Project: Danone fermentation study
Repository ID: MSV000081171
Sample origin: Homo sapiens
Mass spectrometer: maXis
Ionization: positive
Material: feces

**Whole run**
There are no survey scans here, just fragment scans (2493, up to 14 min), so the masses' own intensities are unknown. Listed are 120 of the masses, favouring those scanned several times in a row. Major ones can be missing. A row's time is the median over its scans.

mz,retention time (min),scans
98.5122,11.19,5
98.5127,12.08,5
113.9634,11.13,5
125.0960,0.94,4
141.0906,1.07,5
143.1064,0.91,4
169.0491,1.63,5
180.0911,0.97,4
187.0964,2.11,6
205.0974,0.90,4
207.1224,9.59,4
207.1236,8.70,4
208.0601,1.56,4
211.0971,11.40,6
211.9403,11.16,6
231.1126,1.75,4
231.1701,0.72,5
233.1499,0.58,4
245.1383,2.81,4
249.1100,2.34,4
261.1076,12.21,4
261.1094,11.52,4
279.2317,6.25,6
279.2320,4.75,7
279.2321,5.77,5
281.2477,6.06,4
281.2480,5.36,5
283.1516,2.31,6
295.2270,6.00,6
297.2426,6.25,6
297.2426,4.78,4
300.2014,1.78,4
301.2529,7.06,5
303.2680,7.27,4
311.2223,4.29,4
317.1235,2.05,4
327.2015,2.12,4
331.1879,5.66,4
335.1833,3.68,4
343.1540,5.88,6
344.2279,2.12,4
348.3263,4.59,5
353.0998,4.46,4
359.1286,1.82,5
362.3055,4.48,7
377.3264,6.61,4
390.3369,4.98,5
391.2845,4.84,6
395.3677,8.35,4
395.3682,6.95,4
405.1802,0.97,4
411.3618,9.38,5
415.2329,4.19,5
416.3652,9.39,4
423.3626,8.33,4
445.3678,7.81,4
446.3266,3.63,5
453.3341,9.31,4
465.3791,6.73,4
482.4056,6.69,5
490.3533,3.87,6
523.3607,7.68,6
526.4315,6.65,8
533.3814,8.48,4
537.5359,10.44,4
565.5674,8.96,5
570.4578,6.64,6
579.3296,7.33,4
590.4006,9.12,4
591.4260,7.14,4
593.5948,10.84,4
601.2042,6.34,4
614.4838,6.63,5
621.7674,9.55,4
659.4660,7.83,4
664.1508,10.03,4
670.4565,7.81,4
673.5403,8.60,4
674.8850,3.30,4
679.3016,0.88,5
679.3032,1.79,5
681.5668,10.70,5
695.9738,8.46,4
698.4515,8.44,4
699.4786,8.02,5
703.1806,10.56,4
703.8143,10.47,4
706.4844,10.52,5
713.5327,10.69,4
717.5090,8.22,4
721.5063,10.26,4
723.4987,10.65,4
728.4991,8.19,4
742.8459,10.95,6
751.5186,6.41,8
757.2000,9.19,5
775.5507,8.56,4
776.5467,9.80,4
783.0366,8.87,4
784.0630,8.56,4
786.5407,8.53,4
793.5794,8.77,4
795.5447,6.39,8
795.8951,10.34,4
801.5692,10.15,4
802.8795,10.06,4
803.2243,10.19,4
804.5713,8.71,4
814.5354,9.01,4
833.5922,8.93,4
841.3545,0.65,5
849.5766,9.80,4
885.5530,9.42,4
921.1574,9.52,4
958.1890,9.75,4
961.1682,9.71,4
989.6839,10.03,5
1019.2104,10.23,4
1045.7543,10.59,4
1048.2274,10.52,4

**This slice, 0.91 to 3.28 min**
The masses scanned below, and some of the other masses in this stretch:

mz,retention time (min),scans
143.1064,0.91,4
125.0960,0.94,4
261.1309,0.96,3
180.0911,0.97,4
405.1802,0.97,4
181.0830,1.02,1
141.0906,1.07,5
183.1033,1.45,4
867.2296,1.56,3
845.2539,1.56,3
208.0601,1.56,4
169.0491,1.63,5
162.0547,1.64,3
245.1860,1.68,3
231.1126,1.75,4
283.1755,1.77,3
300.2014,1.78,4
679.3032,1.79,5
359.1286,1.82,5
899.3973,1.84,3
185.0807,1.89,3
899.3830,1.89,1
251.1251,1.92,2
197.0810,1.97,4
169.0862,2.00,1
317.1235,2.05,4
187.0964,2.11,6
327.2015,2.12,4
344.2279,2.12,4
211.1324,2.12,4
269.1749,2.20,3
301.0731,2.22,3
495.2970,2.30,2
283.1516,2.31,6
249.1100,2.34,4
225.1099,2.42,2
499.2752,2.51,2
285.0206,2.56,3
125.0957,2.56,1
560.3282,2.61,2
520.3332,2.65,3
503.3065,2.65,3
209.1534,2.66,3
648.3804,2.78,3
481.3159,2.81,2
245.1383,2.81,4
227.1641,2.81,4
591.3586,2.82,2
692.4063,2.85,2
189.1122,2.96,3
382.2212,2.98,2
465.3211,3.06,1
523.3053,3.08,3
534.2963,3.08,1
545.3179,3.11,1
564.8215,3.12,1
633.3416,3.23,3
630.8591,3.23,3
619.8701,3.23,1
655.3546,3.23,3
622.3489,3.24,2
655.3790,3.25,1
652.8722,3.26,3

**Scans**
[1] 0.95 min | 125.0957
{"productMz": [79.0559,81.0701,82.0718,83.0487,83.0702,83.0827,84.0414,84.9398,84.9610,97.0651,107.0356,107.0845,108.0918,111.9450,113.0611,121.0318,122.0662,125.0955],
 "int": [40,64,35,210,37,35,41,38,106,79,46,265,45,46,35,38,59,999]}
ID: Composition C8H13O+; not identified further. A better scan would help confirm this.

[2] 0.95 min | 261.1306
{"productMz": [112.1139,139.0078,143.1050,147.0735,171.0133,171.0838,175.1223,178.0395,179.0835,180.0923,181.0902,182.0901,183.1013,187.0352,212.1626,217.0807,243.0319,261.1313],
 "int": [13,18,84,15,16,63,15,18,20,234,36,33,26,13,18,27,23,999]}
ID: Best ion formula, uncertain: C10H22NaO6+. Another ion of the same compound would help confirm this.

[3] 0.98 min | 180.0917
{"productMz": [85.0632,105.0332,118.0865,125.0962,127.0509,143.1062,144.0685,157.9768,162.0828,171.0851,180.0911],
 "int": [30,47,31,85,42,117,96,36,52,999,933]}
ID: Not annotated.

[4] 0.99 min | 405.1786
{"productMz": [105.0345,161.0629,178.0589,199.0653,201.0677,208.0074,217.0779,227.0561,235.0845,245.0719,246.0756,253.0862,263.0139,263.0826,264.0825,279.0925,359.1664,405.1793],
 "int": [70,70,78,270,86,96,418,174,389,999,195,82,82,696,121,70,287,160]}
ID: Best ion formula, uncertain: C22H26N2NaO4+.

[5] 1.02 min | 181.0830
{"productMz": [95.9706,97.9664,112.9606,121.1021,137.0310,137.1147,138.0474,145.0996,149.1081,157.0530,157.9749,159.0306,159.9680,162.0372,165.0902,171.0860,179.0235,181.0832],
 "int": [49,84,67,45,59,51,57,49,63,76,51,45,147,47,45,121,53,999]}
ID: Reads as inorganic or metal-containing ion. A better scan would help confirm this. (p = 0.73)

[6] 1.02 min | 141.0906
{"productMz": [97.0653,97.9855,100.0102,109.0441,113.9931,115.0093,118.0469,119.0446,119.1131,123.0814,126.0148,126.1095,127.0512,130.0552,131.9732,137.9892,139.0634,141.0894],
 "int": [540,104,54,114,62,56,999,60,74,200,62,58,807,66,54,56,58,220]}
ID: Composition C8H13O2+; not identified further. A better scan would help confirm this. Much of the strong signal is not assigned to this ion.

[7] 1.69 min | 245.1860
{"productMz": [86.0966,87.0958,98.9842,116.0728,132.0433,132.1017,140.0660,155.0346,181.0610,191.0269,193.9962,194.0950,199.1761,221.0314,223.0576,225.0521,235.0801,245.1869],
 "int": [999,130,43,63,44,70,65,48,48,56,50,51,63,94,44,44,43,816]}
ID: Ion C12H25N2O3+, likely [M+H]+ of C12H24N2O3; structure open. (p = 0.91).
Annotated peaks:
  m/z 86.0966 C5H12N+
  m/z 132.1017 C6H14NO2+
  m/z 245.1869 C12H25N2O3+ (precursor)
Possible structures for C12H24N2O3 [M+H]+ (probability):
  Leucylleucine, CC(C)CC(N)C(=O)NC(CC(C)C)C(=O)O: 0.26
  H-Leu-Ile-OH, CCC(C)C(NC(=O)C(N)CC(C)C)C(=O)O: 0.15
  H-Ile-Leu-OH, CCC(C)C(N)C(=O)NC(CC(C)C)C(=O)O: 0.06
  Isoleucylisoleucine, CCC(C)C(N)C(=O)NC(C(=O)O)C(C)CC: 0.05
  other: 0.48

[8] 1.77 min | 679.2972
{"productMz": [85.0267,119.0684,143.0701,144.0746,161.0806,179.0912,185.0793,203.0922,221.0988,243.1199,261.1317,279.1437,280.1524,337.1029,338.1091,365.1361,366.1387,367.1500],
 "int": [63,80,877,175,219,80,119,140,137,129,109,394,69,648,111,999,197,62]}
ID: Best ion formula, uncertain: C35H43N4O10+. The call may need more than this one scan. (p = 0.62).
Annotated peaks:
  m/z 143.0701 C7H11O3+
  m/z 161.0806 C7H13O4+
  m/z 179.0912 C7H15O5+
  m/z 185.0793 C7H11N3O3+•
  m/z 203.0922 C10H11N4O+
  m/z 337.1029 C15H17N2O7+
  m/z 365.1361 C20H19N3O4+•
  m/z 367.1500 C17H23N2O7+
Possible structures for C35H42N4O10 [M+H]+ (probability):
  Hv-NCC-1, COC(=O)C1C(=O)c2c([nH]c(Cc3[nH]c(C=O)c(C)c3CCO)c2C)C1c1[nH]c(CC2NC(=O)C(C(O)CO)=C2C)c(C)c1CCC(=O)O: 0.30
  other: 0.70

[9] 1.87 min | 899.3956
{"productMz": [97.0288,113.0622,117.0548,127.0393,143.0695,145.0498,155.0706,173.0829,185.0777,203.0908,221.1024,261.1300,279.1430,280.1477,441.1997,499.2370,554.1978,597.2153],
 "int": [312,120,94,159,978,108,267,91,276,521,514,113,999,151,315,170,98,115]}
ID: Small ions: 127.0393 C6H7O3+, 117.0548 C5H9O3+.

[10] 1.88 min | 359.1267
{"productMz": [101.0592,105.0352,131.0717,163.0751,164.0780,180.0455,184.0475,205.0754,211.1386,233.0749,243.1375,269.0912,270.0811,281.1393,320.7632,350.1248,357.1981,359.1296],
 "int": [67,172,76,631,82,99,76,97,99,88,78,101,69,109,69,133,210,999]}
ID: Small ions: 101.0592 C5H9O2+.

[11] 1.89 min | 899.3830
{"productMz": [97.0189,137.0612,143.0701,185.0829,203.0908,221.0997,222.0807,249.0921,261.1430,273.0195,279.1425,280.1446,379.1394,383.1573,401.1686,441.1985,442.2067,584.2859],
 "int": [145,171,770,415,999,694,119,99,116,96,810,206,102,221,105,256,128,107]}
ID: Small ions: 143.0701 C7H11O3+.

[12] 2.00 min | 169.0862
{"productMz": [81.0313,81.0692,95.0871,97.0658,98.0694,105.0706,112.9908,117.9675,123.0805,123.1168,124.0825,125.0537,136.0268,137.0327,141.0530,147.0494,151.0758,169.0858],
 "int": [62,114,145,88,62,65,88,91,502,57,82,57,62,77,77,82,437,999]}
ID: Composition C9H13O3+; not identified further. (p = 0.90).
Annotated peaks:
  m/z 81.0692 C6H9+ (loss of C3H4O3)
  m/z 105.0706 C8H9+ (loss of CH2O2 + H2O)
  m/z 123.0805 C8H11O+ (loss of CH2O2)
  m/z 151.0758 C9H11O2+ (loss of H2O)
  m/z 169.0858 C9H13O3+ (precursor)

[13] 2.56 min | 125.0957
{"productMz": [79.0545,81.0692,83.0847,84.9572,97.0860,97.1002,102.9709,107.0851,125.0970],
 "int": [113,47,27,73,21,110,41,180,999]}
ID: Composition C8H13O+; not identified further. (p = 1.00).
Annotated peaks:
  m/z 79.0545 C6H7+ (loss of C2H6O)
  m/z 81.0692 C6H9+ (loss of C2H4O)
  m/z 83.0847 C6H11+ (loss of C2H2O)
  m/z 97.1002 C7H13+ (loss of CO)
  m/z 107.0851 C8H11+ (loss of H2O)
  m/z 125.0970 C8H13O+ (precursor)
Possible structures for C8H12O [M+H]+ (probability):
  2,5,5-trimethylcyclopent-2-en-1-one, CC1=CCC(C)(C)C1=O: 0.04
  2,3-Dimethyl-2-cyclohexen-1-one, CC1=C(C)C(=O)CCC1: 0.04
  3,5-dimethylhexa-2,4-dienal, CC(C)=CC(C)=CC=O: 0.03
  CC1=C(C=O)C(C)CC1 (in silico): 0.03
  other: 0.86

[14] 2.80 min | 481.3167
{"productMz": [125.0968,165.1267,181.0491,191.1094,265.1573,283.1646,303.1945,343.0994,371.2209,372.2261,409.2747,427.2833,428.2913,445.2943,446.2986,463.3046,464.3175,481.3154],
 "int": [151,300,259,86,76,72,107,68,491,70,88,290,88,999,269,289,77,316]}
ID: Ion C27H45O7+, likely [M+H]+ of C27H44O7; structure open. (p = 0.93).
Annotated peaks:
  m/z 125.0968 C8H13O+
  m/z 165.1267 C11H17O+
  m/z 181.0491 C9H9O4+
  m/z 303.1945 C19H27O3+
  m/z 427.2833 C27H39O4+ (loss of 3 H2O)
  m/z 445.2943 C27H41O5+ (loss of 2 H2O)
  m/z 463.3046 C27H43O6+ (loss of H2O)
  m/z 481.3154 C27H45O7+ (precursor)
Possible structures for C27H44O7 [M+H]+ (probability):
  Ecdysterone, CC(C)(O)CCC(O)C(C)(O)C1CCC2(O)C3=CC(=O)C4CC(O)C(O)CC4(C)C3CCC12C: 0.21
  other: 0.79

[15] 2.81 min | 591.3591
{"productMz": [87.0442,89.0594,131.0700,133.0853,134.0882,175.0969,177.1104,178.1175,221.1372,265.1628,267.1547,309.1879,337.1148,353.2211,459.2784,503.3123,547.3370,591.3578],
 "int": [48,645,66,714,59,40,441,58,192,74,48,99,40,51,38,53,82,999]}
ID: [M+H]+ of C26H54O14: HO-PEG13-OH, OCCOCCOCCOCCOCCOCCOCCOCCOCCOCCOCCOCCOCCO. (p = 0.91).
Annotated peaks:
  m/z 87.0442 C4H7O2+
  m/z 89.0594 C4H9O2+ (piece *CCOCCO)
  m/z 131.0700 C6H11O3+
  m/z 133.0853 C6H13O3+ (piece *CCOCCOCCO)
  m/z 175.0969 C8H15O4+
  m/z 221.1372 C10H21O5+ (piece *CCOCCOCCOCCOCCO)
  m/z 459.2784 C20H43O11+ (piece *OCCOCCOCCOCCOCCOCCOCCOCCOCCOCCO)
  m/z 591.3578 C26H55O14+ (precursor)
Possible structures for C26H54O14 [M+H]+ (probability):
  HO-PEG13-OH, OCCOCCOCCOCCOCCOCCOCCOCCOCCOCCOCCOCCOCCO: 0.91
  other: 0.09

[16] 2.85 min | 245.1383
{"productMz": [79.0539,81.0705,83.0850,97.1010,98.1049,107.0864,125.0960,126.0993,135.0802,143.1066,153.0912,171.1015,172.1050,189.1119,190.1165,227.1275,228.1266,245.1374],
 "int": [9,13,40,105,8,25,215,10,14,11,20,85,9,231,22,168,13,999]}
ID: Composition C12H21O5+; not identified further. (p = 0.99).
Annotated peaks:
  m/z 79.0539 C6H7+
  m/z 81.0705 C6H9+
  m/z 83.0850 C6H11+
  m/z 97.1010 C7H13+
  m/z 125.0960 C8H13O+
  m/z 135.0802 C9H11O+
  m/z 143.1066 C8H15O2+
  m/z 153.0912 C9H13O2+ (loss of C3H8O3)
  m/z 171.1015 C9H15O3+ (loss of C3H6O2)
  m/z 189.1119 C9H17O4+ (loss of C3H4O)
  m/z 227.1275 C12H19O4+ (loss of H2O)
  m/z 245.1374 C12H21O5+ (precursor)

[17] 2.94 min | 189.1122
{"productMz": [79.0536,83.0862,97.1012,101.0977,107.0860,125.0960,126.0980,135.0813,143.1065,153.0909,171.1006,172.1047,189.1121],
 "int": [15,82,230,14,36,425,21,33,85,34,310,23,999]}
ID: [M+H]+ of Azelaic acid (C9H16O4); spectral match. O=C(O)CCCCCCCC(=O)O.
Annotated peaks:
  m/z 83.0862 C6H11+
  m/z 97.1012 C7H13+ (loss of C2H4O4)
  m/z 107.0860 C8H11+
  m/z 125.0960 C8H13O+ (loss of CH2O2 + H2O)
  m/z 143.1065 C8H15O2+ (loss of CH2O2)
  m/z 153.0909 C9H13O2+ (loss of 2 H2O)
  m/z 171.1006 C9H15O3+ (loss of H2O)
  m/z 189.1121 C9H17O4+ (precursor)

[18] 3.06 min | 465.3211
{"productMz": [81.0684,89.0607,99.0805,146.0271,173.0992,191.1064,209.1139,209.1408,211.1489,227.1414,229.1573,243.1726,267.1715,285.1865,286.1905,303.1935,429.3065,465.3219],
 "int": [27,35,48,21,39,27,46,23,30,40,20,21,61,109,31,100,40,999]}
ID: Best ion formula, uncertain: C27H45O6+.

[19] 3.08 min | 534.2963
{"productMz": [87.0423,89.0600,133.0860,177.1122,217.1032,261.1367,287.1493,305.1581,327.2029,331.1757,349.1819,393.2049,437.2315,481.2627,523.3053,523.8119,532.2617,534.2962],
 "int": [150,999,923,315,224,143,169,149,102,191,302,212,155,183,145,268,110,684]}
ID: Small ions: 133.0860 C6H13O3+, 89.0600 C4H9O2+.

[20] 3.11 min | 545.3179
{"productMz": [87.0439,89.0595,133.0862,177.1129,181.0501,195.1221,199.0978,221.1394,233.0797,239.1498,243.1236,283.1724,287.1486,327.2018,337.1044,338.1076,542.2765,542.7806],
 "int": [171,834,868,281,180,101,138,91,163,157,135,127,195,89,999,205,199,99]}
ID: Small ions: 133.0862 C6H13O3+, 89.0595 C4H9O2+, 87.0439 C4H7O2+.

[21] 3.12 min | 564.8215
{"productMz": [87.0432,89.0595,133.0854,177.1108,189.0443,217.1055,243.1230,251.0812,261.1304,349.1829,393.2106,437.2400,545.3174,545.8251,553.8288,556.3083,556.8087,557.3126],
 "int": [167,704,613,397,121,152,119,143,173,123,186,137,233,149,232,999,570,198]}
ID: Small ions: 133.0854 C6H13O3+, 89.0595 C4H9O2+.

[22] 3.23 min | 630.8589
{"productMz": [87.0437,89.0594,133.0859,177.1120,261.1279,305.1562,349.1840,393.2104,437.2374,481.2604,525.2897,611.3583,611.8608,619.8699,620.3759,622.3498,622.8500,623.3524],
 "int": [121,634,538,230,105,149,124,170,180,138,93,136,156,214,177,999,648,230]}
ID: Small ions: 133.0859 C6H13O3+, 89.0594 C4H9O2+, 87.0437 C4H7O2+.

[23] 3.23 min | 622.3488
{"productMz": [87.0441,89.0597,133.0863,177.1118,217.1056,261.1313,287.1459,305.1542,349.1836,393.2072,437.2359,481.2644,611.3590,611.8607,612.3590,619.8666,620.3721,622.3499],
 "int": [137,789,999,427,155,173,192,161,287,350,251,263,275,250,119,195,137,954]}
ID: Small ions: 89.0597 C4H9O2+, 87.0441 C4H7O2+.

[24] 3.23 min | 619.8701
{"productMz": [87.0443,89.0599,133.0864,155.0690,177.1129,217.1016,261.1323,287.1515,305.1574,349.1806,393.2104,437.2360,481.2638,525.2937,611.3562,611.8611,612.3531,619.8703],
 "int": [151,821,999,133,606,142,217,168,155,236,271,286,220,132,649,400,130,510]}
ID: Small ions: 89.0599 C4H9O2+, 87.0443 C4H7O2+.

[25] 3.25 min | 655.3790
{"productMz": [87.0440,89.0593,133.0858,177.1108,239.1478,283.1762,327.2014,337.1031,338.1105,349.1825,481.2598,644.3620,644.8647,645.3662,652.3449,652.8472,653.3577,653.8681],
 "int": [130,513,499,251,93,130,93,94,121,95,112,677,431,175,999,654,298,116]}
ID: Small ions: 133.0858 C6H13O3+, 89.0593 C4H9O2+, 87.0440 C4H7O2+.

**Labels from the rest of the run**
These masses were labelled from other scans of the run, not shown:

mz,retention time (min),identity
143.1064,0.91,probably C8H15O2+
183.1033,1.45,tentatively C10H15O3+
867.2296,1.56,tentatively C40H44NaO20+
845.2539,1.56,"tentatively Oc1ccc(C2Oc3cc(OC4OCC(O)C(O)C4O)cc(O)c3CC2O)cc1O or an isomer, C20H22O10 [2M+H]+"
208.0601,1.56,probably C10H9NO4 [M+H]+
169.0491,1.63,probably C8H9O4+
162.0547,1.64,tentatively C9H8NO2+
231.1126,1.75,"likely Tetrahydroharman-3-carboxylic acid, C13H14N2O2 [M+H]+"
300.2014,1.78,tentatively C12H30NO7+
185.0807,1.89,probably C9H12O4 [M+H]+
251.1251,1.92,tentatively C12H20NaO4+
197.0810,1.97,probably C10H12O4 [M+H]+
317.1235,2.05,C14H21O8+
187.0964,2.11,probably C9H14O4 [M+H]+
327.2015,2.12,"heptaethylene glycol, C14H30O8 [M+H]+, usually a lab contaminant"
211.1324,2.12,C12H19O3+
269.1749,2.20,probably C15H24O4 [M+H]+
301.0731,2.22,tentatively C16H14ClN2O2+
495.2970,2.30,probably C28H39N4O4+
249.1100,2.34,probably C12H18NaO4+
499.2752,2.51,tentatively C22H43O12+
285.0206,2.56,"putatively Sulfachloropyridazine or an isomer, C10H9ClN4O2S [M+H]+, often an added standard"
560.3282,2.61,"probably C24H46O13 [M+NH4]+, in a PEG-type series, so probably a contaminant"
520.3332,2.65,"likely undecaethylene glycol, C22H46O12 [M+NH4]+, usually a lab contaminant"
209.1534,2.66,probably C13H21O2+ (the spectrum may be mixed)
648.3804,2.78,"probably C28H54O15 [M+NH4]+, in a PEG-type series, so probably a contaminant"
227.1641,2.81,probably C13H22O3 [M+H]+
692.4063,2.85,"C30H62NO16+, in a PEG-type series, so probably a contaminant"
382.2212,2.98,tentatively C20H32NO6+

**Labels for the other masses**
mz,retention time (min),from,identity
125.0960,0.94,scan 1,probably C8H13O+
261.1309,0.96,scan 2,tentatively C10H22NaO6+
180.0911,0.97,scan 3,unlabelled
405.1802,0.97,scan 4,tentatively C22H26N2NaO4+
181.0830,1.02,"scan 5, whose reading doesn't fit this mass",unlabelled
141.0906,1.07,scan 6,probably C8H13O2+ (the spectrum may be mixed)
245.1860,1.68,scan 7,probably C12H24N2O3 [M+H]+
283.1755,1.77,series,"probably a PEG-type polymer or detergent, one of a series 44.026 Da apart in neutral mass"
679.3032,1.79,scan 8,tentatively C35H43N4O10+
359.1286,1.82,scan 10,unlabelled
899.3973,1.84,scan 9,unlabelled
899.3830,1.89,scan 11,unlabelled
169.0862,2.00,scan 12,C9H13O3+
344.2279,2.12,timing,"probably [M+NH4]+ of the molecule that gives 327.2015 (heptaethylene glycol), usually a lab contaminant"
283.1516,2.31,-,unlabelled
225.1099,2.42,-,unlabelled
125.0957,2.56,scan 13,C8H13O+
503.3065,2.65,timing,"probably [M+H]+ of the molecule that gives 520.3332 (likely undecaethylene glycol), usually a lab contaminant"
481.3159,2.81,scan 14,probably C27H44O7 [M+H]+
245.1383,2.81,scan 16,C12H21O5+
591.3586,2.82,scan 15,"HO-PEG13-OH, C26H54O14 [M+H]+, usually a lab contaminant"
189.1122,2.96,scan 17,"putatively Azelaic acid, C9H16O4 [M+H]+"
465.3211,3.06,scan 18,tentatively C27H45O6+
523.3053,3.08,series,"probably a PEG-type polymer or detergent, one of a series 44.026 Da apart in neutral mass"
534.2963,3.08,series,"probably a PEG-type polymer or detergent, one of a series 44.026 Da apart in neutral mass"
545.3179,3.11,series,"probably a PEG-type polymer or detergent, one of a series 44.026 Da apart in neutral mass"
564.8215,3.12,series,"probably a PEG-type polymer or detergent, one of a series 44.026 Da apart in neutral mass"
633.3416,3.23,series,"probably a PEG-type polymer or detergent, one of a series 44.026 Da apart in neutral mass"
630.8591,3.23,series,"probably a PEG-type polymer or detergent, one of a series 44.026 Da apart in neutral mass"
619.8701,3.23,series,"probably a PEG-type polymer or detergent, one of a series 44.026 Da apart in neutral mass"
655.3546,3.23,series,"probably a PEG-type polymer or detergent, one of a series 44.026 Da apart in neutral mass"
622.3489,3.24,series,"probably a PEG-type polymer or detergent, one of a series 44.026 Da apart in neutral mass"
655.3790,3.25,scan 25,unlabelled
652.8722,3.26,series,"probably a PEG-type polymer or detergent, one of a series 44.026 Da apart in neutral mass"

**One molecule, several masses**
- At 2.12 min, 2 masses probably come from one molecule, heptaethylene glycol (C14H30O8), usually a lab contaminant: 327.2015 [M+H]+ and 344.2279 [M+NH4]+.
- At 2.65 min, 2 masses probably come from one molecule, likely undecaethylene glycol (C22H46O12), usually a lab contaminant: 520.3332 [M+NH4]+ and 503.3065 [M+H]+.